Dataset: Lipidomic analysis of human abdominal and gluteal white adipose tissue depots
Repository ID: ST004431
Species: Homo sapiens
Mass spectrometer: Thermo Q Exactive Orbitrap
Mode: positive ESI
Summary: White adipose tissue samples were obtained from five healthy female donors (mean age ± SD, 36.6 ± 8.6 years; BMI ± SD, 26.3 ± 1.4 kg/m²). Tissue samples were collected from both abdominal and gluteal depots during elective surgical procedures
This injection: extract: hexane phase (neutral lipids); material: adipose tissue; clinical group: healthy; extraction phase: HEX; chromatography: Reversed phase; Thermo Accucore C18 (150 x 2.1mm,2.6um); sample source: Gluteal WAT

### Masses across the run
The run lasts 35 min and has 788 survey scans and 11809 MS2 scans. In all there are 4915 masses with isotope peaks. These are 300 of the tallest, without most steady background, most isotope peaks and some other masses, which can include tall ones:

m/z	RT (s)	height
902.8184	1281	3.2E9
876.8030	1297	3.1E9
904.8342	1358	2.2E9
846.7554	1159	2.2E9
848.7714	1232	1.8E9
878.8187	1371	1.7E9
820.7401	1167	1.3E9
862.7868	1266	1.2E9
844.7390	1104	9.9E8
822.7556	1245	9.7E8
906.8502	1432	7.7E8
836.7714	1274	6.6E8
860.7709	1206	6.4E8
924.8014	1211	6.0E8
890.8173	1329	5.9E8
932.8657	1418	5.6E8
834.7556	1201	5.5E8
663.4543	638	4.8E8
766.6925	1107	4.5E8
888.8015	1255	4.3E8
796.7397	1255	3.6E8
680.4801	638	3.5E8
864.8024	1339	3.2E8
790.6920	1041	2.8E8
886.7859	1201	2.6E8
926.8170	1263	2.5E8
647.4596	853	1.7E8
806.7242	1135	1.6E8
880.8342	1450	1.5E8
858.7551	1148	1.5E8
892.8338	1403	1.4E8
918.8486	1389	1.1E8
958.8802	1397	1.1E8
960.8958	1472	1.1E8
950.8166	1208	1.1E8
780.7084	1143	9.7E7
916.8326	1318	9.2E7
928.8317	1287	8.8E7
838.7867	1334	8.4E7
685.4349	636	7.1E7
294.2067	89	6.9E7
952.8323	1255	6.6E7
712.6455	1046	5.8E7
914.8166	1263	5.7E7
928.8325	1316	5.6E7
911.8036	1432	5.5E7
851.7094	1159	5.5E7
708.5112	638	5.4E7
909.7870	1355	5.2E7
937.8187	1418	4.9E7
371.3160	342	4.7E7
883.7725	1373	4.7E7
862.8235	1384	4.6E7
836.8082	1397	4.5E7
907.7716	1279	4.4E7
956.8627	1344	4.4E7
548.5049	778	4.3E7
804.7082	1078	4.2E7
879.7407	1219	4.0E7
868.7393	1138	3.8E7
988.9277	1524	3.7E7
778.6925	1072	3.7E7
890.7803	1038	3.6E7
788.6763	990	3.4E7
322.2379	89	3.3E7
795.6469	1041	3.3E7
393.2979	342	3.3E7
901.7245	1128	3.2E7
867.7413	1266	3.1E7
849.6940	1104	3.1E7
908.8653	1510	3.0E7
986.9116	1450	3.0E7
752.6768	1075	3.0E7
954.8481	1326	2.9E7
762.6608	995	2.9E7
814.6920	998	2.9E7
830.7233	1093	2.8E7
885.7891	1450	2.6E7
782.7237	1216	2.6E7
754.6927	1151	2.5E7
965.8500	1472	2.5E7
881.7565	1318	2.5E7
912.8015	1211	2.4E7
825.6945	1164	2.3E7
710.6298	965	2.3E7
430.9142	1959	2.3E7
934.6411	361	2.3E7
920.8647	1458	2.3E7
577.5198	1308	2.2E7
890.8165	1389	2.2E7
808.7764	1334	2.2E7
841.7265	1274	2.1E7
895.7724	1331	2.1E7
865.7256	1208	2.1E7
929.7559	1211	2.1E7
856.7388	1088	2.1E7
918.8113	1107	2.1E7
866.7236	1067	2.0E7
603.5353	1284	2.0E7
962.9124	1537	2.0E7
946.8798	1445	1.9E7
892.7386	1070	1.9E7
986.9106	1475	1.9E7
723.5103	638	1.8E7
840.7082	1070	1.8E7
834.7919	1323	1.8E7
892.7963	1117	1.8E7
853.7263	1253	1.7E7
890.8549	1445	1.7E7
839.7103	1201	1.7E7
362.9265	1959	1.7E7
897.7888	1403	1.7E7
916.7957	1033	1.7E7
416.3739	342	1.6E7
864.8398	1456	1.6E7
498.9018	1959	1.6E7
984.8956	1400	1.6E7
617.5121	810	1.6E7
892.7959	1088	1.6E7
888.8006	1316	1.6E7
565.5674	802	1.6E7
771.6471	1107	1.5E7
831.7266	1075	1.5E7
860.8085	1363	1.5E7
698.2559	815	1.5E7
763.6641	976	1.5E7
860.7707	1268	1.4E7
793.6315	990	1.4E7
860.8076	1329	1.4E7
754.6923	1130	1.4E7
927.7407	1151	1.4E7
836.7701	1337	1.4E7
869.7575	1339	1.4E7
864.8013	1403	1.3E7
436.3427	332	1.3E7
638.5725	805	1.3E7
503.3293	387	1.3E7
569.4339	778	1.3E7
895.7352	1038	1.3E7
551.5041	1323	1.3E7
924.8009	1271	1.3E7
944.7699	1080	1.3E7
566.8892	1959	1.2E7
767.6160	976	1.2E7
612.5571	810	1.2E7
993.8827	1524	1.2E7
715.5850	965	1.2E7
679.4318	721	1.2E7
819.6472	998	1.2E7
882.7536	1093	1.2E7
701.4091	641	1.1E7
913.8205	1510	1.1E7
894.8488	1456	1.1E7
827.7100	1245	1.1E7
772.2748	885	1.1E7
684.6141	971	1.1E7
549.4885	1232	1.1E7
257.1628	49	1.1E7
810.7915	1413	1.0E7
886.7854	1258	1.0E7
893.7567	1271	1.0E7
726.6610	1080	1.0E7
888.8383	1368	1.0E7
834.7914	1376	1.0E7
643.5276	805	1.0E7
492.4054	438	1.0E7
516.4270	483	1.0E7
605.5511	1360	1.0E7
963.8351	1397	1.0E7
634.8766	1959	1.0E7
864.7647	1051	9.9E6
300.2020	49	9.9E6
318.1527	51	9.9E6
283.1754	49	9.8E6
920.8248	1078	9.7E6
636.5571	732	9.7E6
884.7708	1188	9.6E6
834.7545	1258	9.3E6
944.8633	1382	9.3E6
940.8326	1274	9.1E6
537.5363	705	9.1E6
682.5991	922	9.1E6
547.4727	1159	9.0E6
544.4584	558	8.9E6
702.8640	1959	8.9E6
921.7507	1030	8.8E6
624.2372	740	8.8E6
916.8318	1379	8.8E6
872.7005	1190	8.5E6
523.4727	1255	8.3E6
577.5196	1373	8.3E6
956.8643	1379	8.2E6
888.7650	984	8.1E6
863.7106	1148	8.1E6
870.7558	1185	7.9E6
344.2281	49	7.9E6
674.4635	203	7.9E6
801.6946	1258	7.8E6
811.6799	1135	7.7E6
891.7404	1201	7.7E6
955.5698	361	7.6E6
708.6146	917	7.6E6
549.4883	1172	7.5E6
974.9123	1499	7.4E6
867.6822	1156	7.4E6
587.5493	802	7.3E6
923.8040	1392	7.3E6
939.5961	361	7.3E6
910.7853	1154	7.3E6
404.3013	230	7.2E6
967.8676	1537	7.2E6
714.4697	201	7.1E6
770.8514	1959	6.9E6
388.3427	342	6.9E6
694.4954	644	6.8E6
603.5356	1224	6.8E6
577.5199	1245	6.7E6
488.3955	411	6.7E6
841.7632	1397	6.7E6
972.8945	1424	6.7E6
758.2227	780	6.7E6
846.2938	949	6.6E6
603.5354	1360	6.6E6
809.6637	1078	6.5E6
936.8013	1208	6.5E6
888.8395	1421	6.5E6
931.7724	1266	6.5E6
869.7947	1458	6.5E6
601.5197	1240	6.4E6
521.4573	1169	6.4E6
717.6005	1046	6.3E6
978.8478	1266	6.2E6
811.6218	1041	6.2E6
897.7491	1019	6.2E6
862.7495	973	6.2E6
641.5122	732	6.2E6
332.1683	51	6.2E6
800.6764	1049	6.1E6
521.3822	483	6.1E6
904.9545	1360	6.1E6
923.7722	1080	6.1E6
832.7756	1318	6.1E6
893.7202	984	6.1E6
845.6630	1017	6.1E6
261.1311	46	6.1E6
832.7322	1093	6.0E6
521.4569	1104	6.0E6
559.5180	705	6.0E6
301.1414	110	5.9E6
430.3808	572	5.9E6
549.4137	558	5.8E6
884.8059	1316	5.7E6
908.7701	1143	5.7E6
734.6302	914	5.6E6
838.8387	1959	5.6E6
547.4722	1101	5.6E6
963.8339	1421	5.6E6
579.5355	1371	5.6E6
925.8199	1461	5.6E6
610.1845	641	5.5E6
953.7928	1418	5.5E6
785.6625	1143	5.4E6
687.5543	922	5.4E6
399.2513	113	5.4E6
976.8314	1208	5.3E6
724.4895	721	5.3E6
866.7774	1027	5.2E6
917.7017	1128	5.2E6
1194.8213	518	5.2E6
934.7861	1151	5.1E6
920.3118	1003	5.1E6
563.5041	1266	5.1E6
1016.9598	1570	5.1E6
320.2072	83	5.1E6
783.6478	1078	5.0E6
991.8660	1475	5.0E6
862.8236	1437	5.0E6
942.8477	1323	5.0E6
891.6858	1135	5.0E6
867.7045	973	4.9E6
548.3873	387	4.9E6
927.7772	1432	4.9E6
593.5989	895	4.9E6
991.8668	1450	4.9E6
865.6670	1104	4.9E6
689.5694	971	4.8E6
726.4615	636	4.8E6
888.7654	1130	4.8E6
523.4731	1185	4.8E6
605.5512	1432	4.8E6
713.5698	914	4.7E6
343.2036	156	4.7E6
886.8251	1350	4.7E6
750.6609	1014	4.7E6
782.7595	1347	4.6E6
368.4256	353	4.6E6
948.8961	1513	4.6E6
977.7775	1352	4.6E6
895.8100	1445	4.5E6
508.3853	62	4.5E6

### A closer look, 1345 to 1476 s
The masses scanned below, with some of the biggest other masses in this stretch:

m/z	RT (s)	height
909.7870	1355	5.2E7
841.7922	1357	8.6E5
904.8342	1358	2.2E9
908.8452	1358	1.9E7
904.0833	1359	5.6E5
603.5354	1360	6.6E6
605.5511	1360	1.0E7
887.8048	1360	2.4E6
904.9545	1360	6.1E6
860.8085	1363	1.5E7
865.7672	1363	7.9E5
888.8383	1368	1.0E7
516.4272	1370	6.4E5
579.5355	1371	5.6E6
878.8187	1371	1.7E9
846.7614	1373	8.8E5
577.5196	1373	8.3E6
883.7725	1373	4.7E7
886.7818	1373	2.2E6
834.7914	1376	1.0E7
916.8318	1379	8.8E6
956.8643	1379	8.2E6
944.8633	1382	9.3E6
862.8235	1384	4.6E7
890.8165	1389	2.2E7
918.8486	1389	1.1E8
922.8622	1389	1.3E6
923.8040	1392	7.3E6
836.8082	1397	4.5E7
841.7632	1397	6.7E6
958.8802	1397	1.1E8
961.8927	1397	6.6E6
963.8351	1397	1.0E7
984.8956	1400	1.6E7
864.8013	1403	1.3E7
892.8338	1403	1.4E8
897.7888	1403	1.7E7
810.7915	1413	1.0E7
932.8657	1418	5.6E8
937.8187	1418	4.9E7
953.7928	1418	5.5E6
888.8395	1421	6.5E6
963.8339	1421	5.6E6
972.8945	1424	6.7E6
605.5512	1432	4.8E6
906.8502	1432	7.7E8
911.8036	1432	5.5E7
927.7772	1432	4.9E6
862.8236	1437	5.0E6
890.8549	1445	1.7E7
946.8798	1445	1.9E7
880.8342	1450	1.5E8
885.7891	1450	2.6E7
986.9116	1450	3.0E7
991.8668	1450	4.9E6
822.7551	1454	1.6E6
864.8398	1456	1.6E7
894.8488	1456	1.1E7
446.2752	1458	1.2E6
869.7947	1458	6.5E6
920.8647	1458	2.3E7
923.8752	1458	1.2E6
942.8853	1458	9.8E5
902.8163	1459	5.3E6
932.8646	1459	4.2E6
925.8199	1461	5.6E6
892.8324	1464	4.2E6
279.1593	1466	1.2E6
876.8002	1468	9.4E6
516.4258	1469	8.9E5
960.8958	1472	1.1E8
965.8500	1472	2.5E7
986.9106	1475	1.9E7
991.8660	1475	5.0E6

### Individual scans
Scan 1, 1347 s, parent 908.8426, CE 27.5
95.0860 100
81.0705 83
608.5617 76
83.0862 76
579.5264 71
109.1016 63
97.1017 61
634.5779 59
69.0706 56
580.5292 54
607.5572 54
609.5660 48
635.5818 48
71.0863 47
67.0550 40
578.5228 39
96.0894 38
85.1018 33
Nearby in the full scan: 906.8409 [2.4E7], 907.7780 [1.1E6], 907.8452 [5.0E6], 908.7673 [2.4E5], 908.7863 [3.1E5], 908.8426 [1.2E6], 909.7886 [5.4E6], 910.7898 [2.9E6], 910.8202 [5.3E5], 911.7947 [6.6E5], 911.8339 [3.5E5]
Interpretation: Low-mass fragments fit 109.1016 C8H13+, 97.1017 C7H13+, 95.0860 C7H11+, 85.1018 C6H13+, 83.0862 C6H11+, 81.0705 C6H9+, 71.0863 C5H11+, 69.0706 C5H9+, 67.0550 C5H7+.

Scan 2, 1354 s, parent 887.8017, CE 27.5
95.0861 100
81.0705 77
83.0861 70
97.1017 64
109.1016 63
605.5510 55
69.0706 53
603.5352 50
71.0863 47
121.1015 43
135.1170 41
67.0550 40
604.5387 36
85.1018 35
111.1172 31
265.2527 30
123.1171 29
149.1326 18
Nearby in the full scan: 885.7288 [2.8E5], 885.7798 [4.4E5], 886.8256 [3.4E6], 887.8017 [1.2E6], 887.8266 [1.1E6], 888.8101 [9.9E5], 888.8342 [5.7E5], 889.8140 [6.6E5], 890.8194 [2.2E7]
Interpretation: Low-mass fragments fit 111.1172 C8H15+, 109.1016 C8H13+, 97.1017 C7H13+, 95.0861 C7H11+, 85.1018 C6H13+, 83.0861 C6H11+, 81.0705 C6H9+, 71.0863 C5H11+, 69.0706 C5H9+, 67.0550 C5H7+.

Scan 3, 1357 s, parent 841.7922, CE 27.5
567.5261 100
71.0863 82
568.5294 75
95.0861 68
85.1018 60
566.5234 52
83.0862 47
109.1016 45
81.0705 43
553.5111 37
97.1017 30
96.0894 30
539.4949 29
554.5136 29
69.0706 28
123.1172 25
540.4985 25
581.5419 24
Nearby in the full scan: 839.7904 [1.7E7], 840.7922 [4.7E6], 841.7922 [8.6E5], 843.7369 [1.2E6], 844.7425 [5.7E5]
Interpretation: Low-mass fragments fit 109.1016 C8H13+, 97.1017 C7H13+, 95.0861 C7H11+, 85.1018 C6H13+, 83.0862 C6H11+, 81.0705 C6H9+, 71.0863 C5H11+, 69.0706 C5H9+.

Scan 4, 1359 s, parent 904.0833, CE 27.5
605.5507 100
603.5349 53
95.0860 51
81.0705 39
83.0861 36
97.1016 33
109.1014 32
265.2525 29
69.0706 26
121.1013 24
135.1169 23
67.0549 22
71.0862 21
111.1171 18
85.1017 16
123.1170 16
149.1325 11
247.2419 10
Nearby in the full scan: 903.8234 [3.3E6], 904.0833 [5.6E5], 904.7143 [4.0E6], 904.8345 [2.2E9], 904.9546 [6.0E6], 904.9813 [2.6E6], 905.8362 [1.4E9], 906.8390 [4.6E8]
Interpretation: Low-mass fragments fit 111.1171 C8H15+, 109.1014 C8H13+, 97.1016 C7H13+, 95.0860 C7H11+, 85.1017 C6H13+, 83.0861 C6H11+, 81.0705 C6H9+, 71.0862 C5H11+, 69.0706 C5H9+, 67.0549 C5H7+. The spectrum may be mixed.

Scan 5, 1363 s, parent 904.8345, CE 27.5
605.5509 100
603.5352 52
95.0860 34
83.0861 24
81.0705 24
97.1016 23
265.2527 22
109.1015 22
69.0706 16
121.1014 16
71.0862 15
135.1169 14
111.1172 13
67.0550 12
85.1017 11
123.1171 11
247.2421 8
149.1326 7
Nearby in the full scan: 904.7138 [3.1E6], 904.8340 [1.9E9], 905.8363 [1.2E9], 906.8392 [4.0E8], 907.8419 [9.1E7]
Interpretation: [M+NH4]+ of TG 54:2, C57H106O6 (rule-based lipid annotation).
Annotated peaks:
67.0550 = C5H7+
69.0706 = C5H9+
71.0862 = C5H11+
81.0705 = C6H9+
83.0861 = C6H11+
85.1017 = C6H13+
95.0860 = C7H11+
97.1016 = C7H13+
109.1015 = C8H13+
111.1172 = C8H15+
603.5352 = C39H71O4+
605.5509 = C39H73O4+

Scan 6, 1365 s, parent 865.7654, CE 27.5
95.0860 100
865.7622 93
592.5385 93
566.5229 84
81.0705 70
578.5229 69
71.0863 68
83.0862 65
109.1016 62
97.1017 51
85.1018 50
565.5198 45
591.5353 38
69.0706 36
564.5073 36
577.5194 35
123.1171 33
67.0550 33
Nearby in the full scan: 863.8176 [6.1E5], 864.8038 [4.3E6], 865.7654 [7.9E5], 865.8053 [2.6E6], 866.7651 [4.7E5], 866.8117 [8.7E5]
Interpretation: Low-mass fragments fit 109.1016 C8H13+, 97.1017 C7H13+, 95.0860 C7H11+, 85.1018 C6H13+, 83.0862 C6H11+, 81.0705 C6H9+, 71.0863 C5H11+, 69.0706 C5H9+, 67.0550 C5H7+. The spectrum may be mixed.

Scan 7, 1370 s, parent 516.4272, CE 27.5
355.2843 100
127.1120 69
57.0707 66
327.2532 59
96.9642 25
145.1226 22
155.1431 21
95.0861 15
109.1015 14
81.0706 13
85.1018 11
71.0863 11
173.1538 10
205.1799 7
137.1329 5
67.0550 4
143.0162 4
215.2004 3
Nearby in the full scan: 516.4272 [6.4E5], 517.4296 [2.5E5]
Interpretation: Composition C29H58NO6+; not identified further. Confidence 1.00. Class: Glycerolipids.
Annotated peaks:
57.0707 = C4H9+
67.0550 = C5H7+
71.0863 = C5H11+
81.0706 = C6H9+
85.1018 = C6H13+
95.0861 = C7H11+
109.1015 = C8H13+
127.1120 = C8H15O+
137.1329 = C10H17+
145.1226 = C8H17O2+
155.1431 = C10H19O+
173.1538 = C10H21O2+
205.1799 = C11H25O3+

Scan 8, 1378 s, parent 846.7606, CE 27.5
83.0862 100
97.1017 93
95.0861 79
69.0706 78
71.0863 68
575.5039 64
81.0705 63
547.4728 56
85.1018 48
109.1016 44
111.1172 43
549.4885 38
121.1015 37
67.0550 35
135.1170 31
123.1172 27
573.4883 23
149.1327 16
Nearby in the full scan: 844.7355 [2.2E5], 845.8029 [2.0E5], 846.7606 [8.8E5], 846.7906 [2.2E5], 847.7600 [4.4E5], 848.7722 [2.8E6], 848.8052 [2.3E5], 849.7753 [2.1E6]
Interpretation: Low-mass fragments fit 111.1172 C8H15+, 109.1016 C8H13+, 97.1017 C7H13+, 95.0861 C7H11+, 85.1018 C6H13+, 83.0862 C6H11+, 81.0705 C6H9+, 71.0863 C5H11+, 69.0706 C5H9+, 67.0550 C5H7+.

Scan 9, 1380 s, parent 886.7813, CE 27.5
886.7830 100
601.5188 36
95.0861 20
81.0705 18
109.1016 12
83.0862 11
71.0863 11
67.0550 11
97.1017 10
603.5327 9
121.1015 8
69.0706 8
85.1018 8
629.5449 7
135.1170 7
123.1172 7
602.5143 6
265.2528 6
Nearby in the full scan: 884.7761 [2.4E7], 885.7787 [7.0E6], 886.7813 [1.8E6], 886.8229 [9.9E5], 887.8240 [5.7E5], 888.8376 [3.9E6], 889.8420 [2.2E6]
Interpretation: Low-mass fragments fit 109.1016 C8H13+, 97.1017 C7H13+, 95.0861 C7H11+, 85.1018 C6H13+, 83.0862 C6H11+, 81.0705 C6H9+, 71.0863 C5H11+, 69.0706 C5H9+, 67.0550 C5H7+.

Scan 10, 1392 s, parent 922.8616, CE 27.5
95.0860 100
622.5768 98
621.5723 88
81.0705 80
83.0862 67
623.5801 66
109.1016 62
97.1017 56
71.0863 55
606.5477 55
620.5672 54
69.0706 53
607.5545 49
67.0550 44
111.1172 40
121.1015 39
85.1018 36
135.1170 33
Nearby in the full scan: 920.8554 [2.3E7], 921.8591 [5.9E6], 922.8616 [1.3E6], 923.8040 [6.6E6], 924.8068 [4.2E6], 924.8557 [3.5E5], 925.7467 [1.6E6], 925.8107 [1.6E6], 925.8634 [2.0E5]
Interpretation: Low-mass fragments fit 111.1172 C8H15+, 109.1016 C8H13+, 97.1017 C7H13+, 95.0860 C7H11+, 85.1018 C6H13+, 83.0862 C6H11+, 81.0705 C6H9+, 71.0863 C5H11+, 69.0706 C5H9+, 67.0550 C5H7+.

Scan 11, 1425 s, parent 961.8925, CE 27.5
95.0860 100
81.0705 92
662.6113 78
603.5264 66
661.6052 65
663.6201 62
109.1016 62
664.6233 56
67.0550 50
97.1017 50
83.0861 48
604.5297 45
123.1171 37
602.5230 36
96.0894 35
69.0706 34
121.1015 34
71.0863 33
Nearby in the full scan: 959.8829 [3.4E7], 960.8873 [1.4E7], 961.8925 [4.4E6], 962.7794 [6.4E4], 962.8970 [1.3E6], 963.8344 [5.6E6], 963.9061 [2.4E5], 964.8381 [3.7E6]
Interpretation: Best ion formula, uncertain: C60H117N2O6+. This ion alone may not settle the call. Confidence 0.90.
Annotated peaks:
67.0550 = C5H7+
69.0706 = C5H9+
71.0863 = C5H11+
81.0705 = C6H9+
83.0861 = C6H11+
95.0860 = C7H11+
97.1017 = C7H13+
109.1016 = C8H13+
603.5264 = C38H69NO4+•
661.6052 = C42H79NO4+•
662.6113 = C42H80NO4+

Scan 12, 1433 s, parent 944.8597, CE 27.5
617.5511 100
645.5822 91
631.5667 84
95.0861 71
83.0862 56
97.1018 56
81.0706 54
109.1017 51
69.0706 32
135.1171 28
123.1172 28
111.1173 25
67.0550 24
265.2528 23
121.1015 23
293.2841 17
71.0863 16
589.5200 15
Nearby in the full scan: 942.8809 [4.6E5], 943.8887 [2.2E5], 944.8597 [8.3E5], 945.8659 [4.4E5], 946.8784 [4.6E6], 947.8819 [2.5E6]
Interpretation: Low-mass fragments fit 111.1173 C8H15+, 109.1017 C8H13+, 97.1018 C7H13+, 95.0861 C7H11+, 83.0862 C6H11+, 81.0706 C6H9+, 71.0863 C5H11+, 69.0706 C5H9+, 67.0550 C5H7+.

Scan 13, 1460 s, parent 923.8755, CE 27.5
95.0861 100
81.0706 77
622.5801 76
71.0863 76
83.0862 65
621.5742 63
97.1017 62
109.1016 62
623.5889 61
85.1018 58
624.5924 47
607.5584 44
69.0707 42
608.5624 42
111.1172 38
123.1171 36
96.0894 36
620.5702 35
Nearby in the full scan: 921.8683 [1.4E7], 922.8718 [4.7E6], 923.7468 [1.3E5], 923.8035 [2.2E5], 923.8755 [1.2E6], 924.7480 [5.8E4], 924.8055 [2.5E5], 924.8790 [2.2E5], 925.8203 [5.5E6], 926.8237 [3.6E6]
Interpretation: Composition C57H115N2O6+; not identified further. This ion alone may not settle the call. Confidence 0.98.
Annotated peaks:
69.0707 = C5H9+
71.0863 = C5H11+
81.0706 = C6H9+
83.0862 = C6H11+
85.1018 = C6H13+
95.0861 = C7H11+
97.1017 = C7H13+
109.1016 = C8H13+
111.1172 = C8H15+
608.5624 = C38H74NO4+
622.5801 = C39H76NO4+

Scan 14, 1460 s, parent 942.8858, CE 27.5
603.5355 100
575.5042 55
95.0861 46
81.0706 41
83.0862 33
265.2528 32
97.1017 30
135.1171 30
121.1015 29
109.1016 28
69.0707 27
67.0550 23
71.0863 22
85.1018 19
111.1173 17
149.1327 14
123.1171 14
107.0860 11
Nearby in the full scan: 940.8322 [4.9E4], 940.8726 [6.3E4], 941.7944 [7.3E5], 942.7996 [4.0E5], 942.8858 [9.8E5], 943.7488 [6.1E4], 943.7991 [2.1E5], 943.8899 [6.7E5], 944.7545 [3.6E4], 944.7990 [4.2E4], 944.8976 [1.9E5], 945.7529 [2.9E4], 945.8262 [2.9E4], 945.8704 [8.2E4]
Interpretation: Composition C61H116NO5+; not identified further. This ion alone may not settle the call. Confidence 0.94.
Annotated peaks:
67.0550 = C5H7+
69.0707 = C5H9+
71.0863 = C5H11+
81.0706 = C6H9+
83.0862 = C6H11+
85.1018 = C6H13+
95.0861 = C7H11+
97.1017 = C7H13+
107.0860 = C8H11+
109.1016 = C8H13+
111.1173 = C8H15+
265.2528 = C18H33O+
575.5042 = C37H67O4+
603.5355 = C39H71O4+

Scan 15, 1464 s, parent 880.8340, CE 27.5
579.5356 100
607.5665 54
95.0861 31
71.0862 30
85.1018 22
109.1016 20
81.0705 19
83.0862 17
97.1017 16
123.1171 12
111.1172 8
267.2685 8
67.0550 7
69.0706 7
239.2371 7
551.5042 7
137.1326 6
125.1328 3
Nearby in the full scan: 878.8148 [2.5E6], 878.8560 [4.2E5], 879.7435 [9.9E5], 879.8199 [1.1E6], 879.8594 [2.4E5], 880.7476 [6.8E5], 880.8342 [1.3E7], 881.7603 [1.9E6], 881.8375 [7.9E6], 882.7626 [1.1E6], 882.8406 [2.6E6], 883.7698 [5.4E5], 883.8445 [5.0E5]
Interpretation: Level 3: TG 52:0 | C55H106O6 | [M+NH4]+.
Annotated peaks:
67.0550 = C5H7+
69.0706 = C5H9+
71.0862 = C5H11+
81.0705 = C6H9+
83.0862 = C6H11+
85.1018 = C6H13+
95.0861 = C7H11+
97.1017 = C7H13+
109.1016 = C8H13+
111.1172 = C8H15+
137.1326 = C10H17+
239.2371 = C16H31O+
267.2685 = C18H35O+
551.5042 = C35H67O4+
579.5356 = C37H71O4+
607.5665 = C39H75O4+

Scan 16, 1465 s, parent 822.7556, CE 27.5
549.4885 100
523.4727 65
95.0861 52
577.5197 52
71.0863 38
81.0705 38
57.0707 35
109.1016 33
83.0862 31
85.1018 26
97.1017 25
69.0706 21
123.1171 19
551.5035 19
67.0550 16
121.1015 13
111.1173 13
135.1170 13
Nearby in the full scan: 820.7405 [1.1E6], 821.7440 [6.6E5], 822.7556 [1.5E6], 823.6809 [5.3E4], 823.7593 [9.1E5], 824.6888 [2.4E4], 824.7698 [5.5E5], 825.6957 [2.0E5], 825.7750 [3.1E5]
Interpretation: Lipid: TG 48:1 (C51H96O6, [M+NH4]+).
Annotated peaks:
57.0707 = C4H9+
67.0550 = C5H7+
69.0706 = C5H9+
71.0863 = C5H11+
81.0705 = C6H9+
83.0862 = C6H11+
85.1018 = C6H13+
95.0861 = C7H11+
97.1017 = C7H13+
109.1016 = C8H13+
111.1173 = C8H15+
523.4727 = C33H63O4+
549.4885 = C35H65O4+
577.5197 = C37H69O4+

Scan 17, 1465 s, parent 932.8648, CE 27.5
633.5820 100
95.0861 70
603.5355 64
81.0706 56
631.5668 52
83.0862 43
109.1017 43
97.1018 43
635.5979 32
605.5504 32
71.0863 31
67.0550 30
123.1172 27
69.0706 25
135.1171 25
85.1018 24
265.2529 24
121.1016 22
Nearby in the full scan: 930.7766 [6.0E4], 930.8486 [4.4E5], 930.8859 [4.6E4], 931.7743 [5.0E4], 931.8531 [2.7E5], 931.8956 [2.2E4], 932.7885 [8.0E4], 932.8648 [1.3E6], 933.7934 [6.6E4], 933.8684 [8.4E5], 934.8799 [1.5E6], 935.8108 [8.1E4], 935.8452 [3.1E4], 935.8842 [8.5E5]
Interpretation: triacylglycerol; TG 56:2; C59H110O6; [M+NH4]+. Sum composition; the individual chains are not resolved.
Annotated peaks:
67.0550 = C5H7+
69.0706 = C5H9+
71.0863 = C5H11+
81.0706 = C6H9+
83.0862 = C6H11+
85.1018 = C6H13+
95.0861 = C7H11+
97.1018 = C7H13+
109.1017 = C8H13+
265.2529 = C18H33O+
603.5355 = C39H71O4+
631.5668 = C41H75O4+
635.5979 = C41H79O4+

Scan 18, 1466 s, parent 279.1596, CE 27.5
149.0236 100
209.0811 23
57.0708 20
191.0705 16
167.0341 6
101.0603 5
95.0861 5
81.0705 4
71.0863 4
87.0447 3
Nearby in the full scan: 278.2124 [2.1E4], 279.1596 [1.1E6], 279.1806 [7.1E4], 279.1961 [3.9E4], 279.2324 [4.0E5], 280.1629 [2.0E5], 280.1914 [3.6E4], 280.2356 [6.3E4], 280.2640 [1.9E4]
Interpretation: Ion C16H23O4+, likely [M+H]+ of C16H22O4; structure open. Confidence 0.97. Class: Benzene and substituted derivatives.
Ranked candidates for C16H22O4 [M+H]+:
0.06 2-O-pentan-2-yl 1-O-propyl benzene-1,2-dicarboxylate, CCCOC(=O)c1ccccc1C(=O)OC(C)CCC
0.04 Dibutyl phthalate, CCCCOC(=O)c1ccccc1C(=O)OCCCC
0.03 Diisobutyl phthalate, CC(C)COC(=O)c1ccccc1C(=O)OCC(C)C
0.87 none of these
Annotated peaks:
57.0708 = C4H9+
71.0863 = C5H11+
81.0705 = C6H9+ loss of C10H14O4
95.0861 = C7H11+ loss of C9H12O4
101.0603 = C5H9O2+ loss of C11H14O2
149.0236 = C8H5O3+ loss of C8H18O
167.0341 = C8H7O4+ loss of C8H16
191.0705 = C11H11O3+ loss of C5H12O
209.0811 = C11H13O4+ loss of C5H10

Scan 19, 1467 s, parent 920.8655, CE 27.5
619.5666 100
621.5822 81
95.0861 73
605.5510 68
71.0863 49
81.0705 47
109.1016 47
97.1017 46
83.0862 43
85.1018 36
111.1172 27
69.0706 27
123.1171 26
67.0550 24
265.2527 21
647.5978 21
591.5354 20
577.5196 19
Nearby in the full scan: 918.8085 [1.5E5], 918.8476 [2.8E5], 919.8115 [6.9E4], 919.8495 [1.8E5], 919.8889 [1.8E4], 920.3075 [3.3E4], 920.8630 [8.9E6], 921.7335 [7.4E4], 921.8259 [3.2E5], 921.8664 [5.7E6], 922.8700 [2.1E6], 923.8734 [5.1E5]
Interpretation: Level 3: TG 55:1 | C58H110O6 | [M+NH4]+.
Annotated peaks:
67.0550 = C5H7+
69.0706 = C5H9+
71.0863 = C5H11+
81.0705 = C6H9+
83.0862 = C6H11+
85.1018 = C6H13+
95.0861 = C7H11+
97.1017 = C7H13+
109.1016 = C8H13+
111.1172 = C8H15+
265.2527 = C18H33O+
577.5196 = C37H69O4+
591.5354 = C38H71O4+
605.5510 = C39H73O4+
619.5666 = C40H75O4+
621.5822 = C40H77O4+
647.5978 = C42H79O4+

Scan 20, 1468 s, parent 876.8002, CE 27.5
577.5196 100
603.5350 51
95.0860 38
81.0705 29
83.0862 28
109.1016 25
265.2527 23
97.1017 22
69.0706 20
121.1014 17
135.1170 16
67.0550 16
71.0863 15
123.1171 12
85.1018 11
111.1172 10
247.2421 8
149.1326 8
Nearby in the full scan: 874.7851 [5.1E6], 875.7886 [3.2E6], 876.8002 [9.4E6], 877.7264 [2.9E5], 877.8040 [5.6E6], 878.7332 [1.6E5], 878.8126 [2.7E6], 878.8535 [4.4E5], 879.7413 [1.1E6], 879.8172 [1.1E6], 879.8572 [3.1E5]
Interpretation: triacylglycerol; TG 52:2; C55H102O6; [M+NH4]+.
Annotated peaks:
67.0550 = C5H7+
69.0706 = C5H9+
71.0863 = C5H11+
81.0705 = C6H9+
83.0862 = C6H11+
85.1018 = C6H13+
95.0860 = C7H11+
97.1017 = C7H13+
109.1016 = C8H13+
111.1172 = C8H15+
247.2421 = C18H31+
265.2527 = C18H33O+
577.5196 = C37H69O4+

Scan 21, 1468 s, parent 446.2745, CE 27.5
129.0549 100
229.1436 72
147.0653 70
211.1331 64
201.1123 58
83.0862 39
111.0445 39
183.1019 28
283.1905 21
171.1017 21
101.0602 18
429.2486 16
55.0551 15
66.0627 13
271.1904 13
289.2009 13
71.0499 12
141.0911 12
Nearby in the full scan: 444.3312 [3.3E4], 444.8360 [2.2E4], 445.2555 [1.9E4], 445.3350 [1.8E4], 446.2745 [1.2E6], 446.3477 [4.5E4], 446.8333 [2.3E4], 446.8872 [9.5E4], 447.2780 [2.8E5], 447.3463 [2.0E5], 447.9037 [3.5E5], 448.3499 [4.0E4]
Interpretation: Ion C22H40NO8+, likely [M+NH4]+ of C22H36O8; structure open. Confidence 0.92.
Ranked candidates for C22H36O8 [M+NH4]+:
0.09 O=C1CCCCC(=O)OCCCCOC(=O)CCCCC(=O)OCCCCCCO1 (in silico)
0.04 CC1(C)COC(=O)CCCCC(=O)OCC(C)(C)COC(=O)CCCCC(=O)OC1
0.03 O=C1CCCCCCC(=O)OCCCCOC(=O)CCCCC(=O)OCCCCO1 (in silico)
0.84 none of these
Annotated peaks:
55.0551 = C4H7+
71.0499 = C4H7O+
83.0862 = C6H11+
101.0602 = C5H9O2+
111.0445 = C6H7O2+
129.0549 = C6H9O3+
141.0911 = C8H13O2+
147.0653 = C6H11O4+
171.1017 = C9H15O3+
183.1019 = C10H15O3+
201.1123 = C10H17O4+
211.1331 = C12H19O3+
229.1436 = C12H21O4+
429.2486 = C22H37O8+ loss of NH3

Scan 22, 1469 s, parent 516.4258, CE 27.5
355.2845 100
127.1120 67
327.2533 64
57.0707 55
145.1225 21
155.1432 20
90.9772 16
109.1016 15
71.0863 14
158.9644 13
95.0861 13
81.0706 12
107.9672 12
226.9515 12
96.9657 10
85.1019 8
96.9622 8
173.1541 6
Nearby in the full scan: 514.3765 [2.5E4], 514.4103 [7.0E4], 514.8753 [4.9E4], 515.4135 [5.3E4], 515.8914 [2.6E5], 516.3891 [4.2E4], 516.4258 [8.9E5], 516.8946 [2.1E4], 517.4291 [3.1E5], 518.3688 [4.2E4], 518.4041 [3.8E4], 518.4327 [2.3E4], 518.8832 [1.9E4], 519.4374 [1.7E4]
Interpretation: Ion C29H58NO6+, likely [M+NH4]+ of C29H54O6; structure open. Confidence 0.98. Class: Glycerolipids.
Annotated peaks:
57.0707 = C4H9+
71.0863 = C5H11+
81.0706 = C6H9+
85.1019 = C6H13+
95.0861 = C7H11+
109.1016 = C8H13+
127.1120 = C8H15O+
145.1225 = C8H17O2+
155.1432 = C10H19O+
173.1541 = C10H21O2+
327.2533 = C19H35O4+ loss of C10H23NO2
355.2845 = C21H39O4+ loss of C8H19NO2

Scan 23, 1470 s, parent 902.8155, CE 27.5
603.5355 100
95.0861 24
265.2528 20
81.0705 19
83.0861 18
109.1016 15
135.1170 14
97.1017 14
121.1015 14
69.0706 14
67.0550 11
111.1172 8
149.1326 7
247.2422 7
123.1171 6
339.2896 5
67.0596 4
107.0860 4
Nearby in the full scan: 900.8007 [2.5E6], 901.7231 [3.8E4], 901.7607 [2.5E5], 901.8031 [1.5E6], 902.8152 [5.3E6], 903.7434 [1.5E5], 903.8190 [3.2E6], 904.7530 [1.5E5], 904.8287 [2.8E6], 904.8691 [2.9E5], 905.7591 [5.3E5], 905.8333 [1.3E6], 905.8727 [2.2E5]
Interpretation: Ion C57H108NO6+, likely [M+NH4]+ of C57H104O6; structure open. Confidence 1.00. Class: Glycerolipids.
Annotated peaks:
67.0550 = C5H7+
69.0706 = C5H9+
81.0705 = C6H9+
83.0861 = C6H11+
95.0861 = C7H11+
97.1017 = C7H13+
107.0860 = C8H11+
109.1016 = C8H13+
111.1172 = C8H15+
247.2422 = C18H31+
265.2528 = C18H33O+
603.5355 = C39H71O4+

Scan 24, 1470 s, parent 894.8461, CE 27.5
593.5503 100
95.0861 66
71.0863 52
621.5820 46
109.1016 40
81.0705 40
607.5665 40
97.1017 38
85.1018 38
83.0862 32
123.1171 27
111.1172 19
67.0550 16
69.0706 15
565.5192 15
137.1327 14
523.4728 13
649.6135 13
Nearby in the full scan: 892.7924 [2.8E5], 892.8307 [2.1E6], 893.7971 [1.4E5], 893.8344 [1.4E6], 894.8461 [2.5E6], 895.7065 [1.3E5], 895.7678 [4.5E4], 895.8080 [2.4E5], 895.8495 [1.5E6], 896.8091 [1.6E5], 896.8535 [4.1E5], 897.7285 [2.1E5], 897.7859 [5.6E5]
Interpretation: Level 3: TG 53:0 | C56H108O6 | [M+NH4]+.
Annotated peaks:
67.0550 = C5H7+
69.0706 = C5H9+
71.0863 = C5H11+
81.0705 = C6H9+
83.0862 = C6H11+
85.1018 = C6H13+
95.0861 = C7H11+
97.1017 = C7H13+
109.1016 = C8H13+
111.1172 = C8H15+
137.1327 = C10H17+
523.4728 = C33H63O4+
607.5665 = C39H75O4+
649.6135 = C42H81O4+

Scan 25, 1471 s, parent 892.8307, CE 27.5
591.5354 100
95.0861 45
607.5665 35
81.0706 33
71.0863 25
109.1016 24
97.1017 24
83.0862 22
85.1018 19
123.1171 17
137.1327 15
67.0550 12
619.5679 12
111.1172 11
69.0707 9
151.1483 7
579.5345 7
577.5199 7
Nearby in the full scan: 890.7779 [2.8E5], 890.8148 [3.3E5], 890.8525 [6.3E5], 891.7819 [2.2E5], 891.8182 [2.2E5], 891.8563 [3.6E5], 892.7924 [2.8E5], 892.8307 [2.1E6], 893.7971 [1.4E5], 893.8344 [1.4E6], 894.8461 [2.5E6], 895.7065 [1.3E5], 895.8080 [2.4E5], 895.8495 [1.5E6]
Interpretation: [M+NH4]+ of TG 53:1, C56H106O6 (rule-based lipid annotation).
Annotated peaks:
67.0550 = C5H7+
69.0707 = C5H9+
71.0863 = C5H11+
81.0706 = C6H9+
83.0862 = C6H11+
85.1018 = C6H13+
95.0861 = C7H11+
97.1017 = C7H13+
109.1016 = C8H13+
111.1172 = C8H15+
137.1327 = C10H17+
151.1483 = C11H19+
577.5199 = C37H69O4+
591.5354 = C38H71O4+
607.5665 = C39H75O4+
619.5679 = C40H75O4+

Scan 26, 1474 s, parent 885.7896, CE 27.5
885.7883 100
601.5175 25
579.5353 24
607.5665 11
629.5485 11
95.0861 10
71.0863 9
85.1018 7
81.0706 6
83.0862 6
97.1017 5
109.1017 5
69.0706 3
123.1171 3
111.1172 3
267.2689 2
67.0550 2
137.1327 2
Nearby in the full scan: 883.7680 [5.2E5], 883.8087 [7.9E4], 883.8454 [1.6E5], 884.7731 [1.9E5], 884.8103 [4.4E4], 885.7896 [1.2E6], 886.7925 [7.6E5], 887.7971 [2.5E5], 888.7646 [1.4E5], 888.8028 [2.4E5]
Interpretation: Comes out with scan 15, and together they fit one molecule, C55H106O6, as [M+NH4]+ there and [M+Na]+ here. That would make the ion C55H106NaO6+.
Annotated peaks:
67.0550 = C5H7+
69.0706 = C5H9+
71.0863 = C5H11+
81.0706 = C6H9+
83.0862 = C6H11+
85.1018 = C6H13+
95.0861 = C7H11+
97.1017 = C7H13+
109.1017 = C8H13+
111.1172 = C8H15+
137.1327 = C10H17+
267.2689 = C18H35O+
601.5175 = C37H70NaO4+
629.5485 = C39H74NaO4+
885.7883 = C55H106NaO6+ precursor

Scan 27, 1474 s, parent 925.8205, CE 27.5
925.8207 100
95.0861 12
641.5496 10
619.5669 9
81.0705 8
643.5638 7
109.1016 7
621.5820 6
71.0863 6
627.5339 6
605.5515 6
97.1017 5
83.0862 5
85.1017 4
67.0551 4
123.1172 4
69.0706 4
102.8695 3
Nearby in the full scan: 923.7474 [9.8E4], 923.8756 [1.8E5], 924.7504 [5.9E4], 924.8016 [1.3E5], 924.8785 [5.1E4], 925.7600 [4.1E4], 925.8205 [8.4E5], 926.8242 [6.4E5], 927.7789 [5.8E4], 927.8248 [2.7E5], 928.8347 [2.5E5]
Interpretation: Appears at about the same time as scan 19, and the two masses fit one molecule, C58H110O6, as [M+NH4]+ there and [M+Na]+ here. So this ion is probably C58H110NaO6+.
Annotated peaks:
67.0551 = C5H7+
69.0706 = C5H9+
71.0863 = C5H11+
81.0705 = C6H9+
83.0862 = C6H11+
85.1017 = C6H13+
95.0861 = C7H11+
97.1017 = C7H13+
109.1016 = C8H13+
621.5820 = C38H78NaO4+
627.5339 = C39H72NaO4+
641.5496 = C40H74NaO4+
925.8207 = C58H110NaO6+ precursor

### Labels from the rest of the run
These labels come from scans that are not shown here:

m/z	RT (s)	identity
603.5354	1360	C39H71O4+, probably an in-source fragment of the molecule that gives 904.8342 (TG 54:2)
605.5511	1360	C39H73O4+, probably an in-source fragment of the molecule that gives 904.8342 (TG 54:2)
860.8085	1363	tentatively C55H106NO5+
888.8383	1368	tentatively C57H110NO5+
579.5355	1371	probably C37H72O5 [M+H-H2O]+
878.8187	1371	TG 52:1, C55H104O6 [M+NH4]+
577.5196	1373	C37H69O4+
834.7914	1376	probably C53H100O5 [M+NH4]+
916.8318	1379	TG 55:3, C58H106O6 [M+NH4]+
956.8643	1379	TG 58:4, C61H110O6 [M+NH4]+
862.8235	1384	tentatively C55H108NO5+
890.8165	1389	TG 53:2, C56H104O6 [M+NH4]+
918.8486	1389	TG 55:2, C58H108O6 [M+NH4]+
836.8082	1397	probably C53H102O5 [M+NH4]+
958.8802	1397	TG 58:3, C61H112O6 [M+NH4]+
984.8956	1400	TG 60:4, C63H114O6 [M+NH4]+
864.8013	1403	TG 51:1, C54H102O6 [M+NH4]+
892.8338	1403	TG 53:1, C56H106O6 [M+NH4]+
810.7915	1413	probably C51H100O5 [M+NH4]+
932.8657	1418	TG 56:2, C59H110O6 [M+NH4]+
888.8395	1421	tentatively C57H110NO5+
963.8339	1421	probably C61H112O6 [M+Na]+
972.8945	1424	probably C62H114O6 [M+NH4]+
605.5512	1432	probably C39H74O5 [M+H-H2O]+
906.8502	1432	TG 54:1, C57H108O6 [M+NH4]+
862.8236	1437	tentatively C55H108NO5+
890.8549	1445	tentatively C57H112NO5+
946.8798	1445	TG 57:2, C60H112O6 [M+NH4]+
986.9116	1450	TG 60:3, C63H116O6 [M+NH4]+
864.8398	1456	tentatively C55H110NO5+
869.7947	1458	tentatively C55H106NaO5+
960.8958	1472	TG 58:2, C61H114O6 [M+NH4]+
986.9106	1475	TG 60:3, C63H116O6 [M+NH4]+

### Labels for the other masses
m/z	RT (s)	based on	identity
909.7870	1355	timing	probably [M+Na]+ of the molecule that gives 904.8342 (TG 54:2)
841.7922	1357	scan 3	unlabelled
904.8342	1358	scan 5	TG 54:2, C57H106O6 [M+NH4]+
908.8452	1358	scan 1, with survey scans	probably an isotope peak of 904.8342
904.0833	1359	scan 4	unlabelled
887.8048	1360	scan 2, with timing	probably [M+H]+ of the molecule that gives 904.8342 (TG 54:2)
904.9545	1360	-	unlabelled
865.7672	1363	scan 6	unlabelled
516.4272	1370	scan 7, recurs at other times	C29H58NO6+ (perhaps background, or a peak's tail)
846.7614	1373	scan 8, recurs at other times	unlabelled (perhaps background, or a peak's tail)
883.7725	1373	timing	probably [M+Na]+ of the molecule that gives 878.8187 (TG 52:1)
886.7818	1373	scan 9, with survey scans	probably an isotope peak of 883.7725
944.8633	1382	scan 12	unlabelled
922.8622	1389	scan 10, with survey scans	probably an isotope peak of 918.8486
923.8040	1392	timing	probably [M+Na]+ of the molecule that gives 918.8486 (TG 55:2)
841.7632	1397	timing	probably [M+Na]+ of the molecule that gives 836.8082 (C53H102O5)
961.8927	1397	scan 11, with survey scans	probably an isotope peak of 958.8802, and not the ion that its scan alone suggests
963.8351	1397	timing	probably [M+Na]+ of the molecule that gives 958.8802 (TG 58:3)
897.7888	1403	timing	probably [M+Na]+ of the molecule that gives 892.8338 (TG 53:1)
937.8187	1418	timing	probably [M+Na]+ of the molecule that gives 932.8657 (TG 56:2)
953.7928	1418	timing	probably [M+K]+ of the molecule that gives 932.8657 (TG 56:2)
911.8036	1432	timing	probably [M+Na]+ of the molecule that gives 906.8502 (TG 54:1)
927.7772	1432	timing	probably [M+K]+ of the molecule that gives 906.8502 (TG 54:1)
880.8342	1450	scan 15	TG 52:0, C55H106O6 [M+NH4]+
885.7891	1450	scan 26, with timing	probably [M+Na]+ of the molecule that gives 880.8342 (TG 52:0)
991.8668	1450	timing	probably [M+Na]+ of the molecule that gives 986.9116 (TG 60:3)
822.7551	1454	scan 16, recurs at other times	TG 48:1, C51H96O6 [M+NH4]+ (perhaps background, or a peak's tail)
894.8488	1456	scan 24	TG 53:0, C56H108O6 [M+NH4]+
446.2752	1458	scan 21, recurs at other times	probably C22H36O8 [M+NH4]+ (perhaps background, or a peak's tail)
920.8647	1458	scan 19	TG 55:1, C58H110O6 [M+NH4]+
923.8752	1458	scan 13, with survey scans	probably an isotope peak of 920.8647, and not the ion that its scan alone suggests
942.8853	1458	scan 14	probably C61H116NO5+
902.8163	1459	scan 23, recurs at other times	probably C57H104O6 [M+NH4]+ (perhaps background, or a peak's tail)
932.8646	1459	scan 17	TG 56:2, C59H110O6 [M+NH4]+
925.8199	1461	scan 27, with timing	probably [M+Na]+ of the molecule that gives 920.8647 (TG 55:1)
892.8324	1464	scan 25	TG 53:1, C56H106O6 [M+NH4]+
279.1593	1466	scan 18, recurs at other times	probably C16H22O4 [M+H]+ (perhaps background, or a peak's tail)
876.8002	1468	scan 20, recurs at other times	TG 52:2, C55H102O6 [M+NH4]+ (perhaps background, or a peak's tail)
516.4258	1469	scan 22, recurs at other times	probably C29H54O6 [M+NH4]+ (perhaps background, or a peak's tail)
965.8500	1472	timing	probably [M+Na]+ of the molecule that gives 960.8958 (TG 58:2)
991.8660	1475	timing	probably [M+Na]+ of the molecule that gives 986.9106 (TG 60:3)

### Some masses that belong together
- At 1358 s, 5 masses probably come from one molecule, TG 54:2 (C57H106O6): 904.8342 [M+NH4]+, 887.8048 [M+H]+, 909.7870 [M+Na]+, 603.5354 fragment and 605.5511 fragment.
- At 1371 s, 2 masses probably come from one molecule, TG 52:1 (C55H104O6): 878.8187 [M+NH4]+ and 883.7725 [M+Na]+.
- At 1389 s, 2 masses probably come from one molecule, TG 55:2 (C58H108O6): 918.8486 [M+NH4]+ and 923.8040 [M+Na]+.
- At 1397 s, 2 masses probably come from one molecule, TG 58:3 (C61H112O6): 958.8802 [M+NH4]+ and 963.8351 [M+Na]+.
- At 1397 s, 2 masses probably come from one molecule, C53H102O5: 836.8082 [M+NH4]+ and 841.7632 [M+Na]+.
- At 1403 s, 2 masses probably come from one molecule, TG 53:1 (C56H106O6): 892.8338 [M+NH4]+ and 897.7888 [M+Na]+.
- At 1418 s, 3 masses probably come from one molecule, TG 56:2 (C59H110O6): 932.8657 [M+NH4]+, 937.8187 [M+Na]+ and 953.7928 [M+K]+.
- At 1432 s, 3 masses probably come from one molecule, TG 54:1 (C57H108O6): 906.8502 [M+NH4]+, 911.8036 [M+Na]+ and 927.7772 [M+K]+.
- At 1450 s, 2 masses probably come from one molecule, TG 52:0 (C55H106O6): 880.8342 [M+NH4]+ and 885.7891 [M+Na]+.
- At 1450 s, 2 masses probably come from one molecule, TG 60:3 (C63H116O6): 986.9116 [M+NH4]+ and 991.8668 [M+Na]+.
- At 1458 s, 2 masses probably come from one molecule, TG 55:1 (C58H110O6): 920.8647 [M+NH4]+ and 925.8199 [M+Na]+.
- At 1472 s, 2 masses probably come from one molecule, TG 58:2 (C61H114O6): 960.8958 [M+NH4]+ and 965.8500 [M+Na]+.
- At 1475 s, 2 masses probably come from one molecule, TG 60:3 (C63H116O6): 986.9106 [M+NH4]+ and 991.8660 [M+Na]+.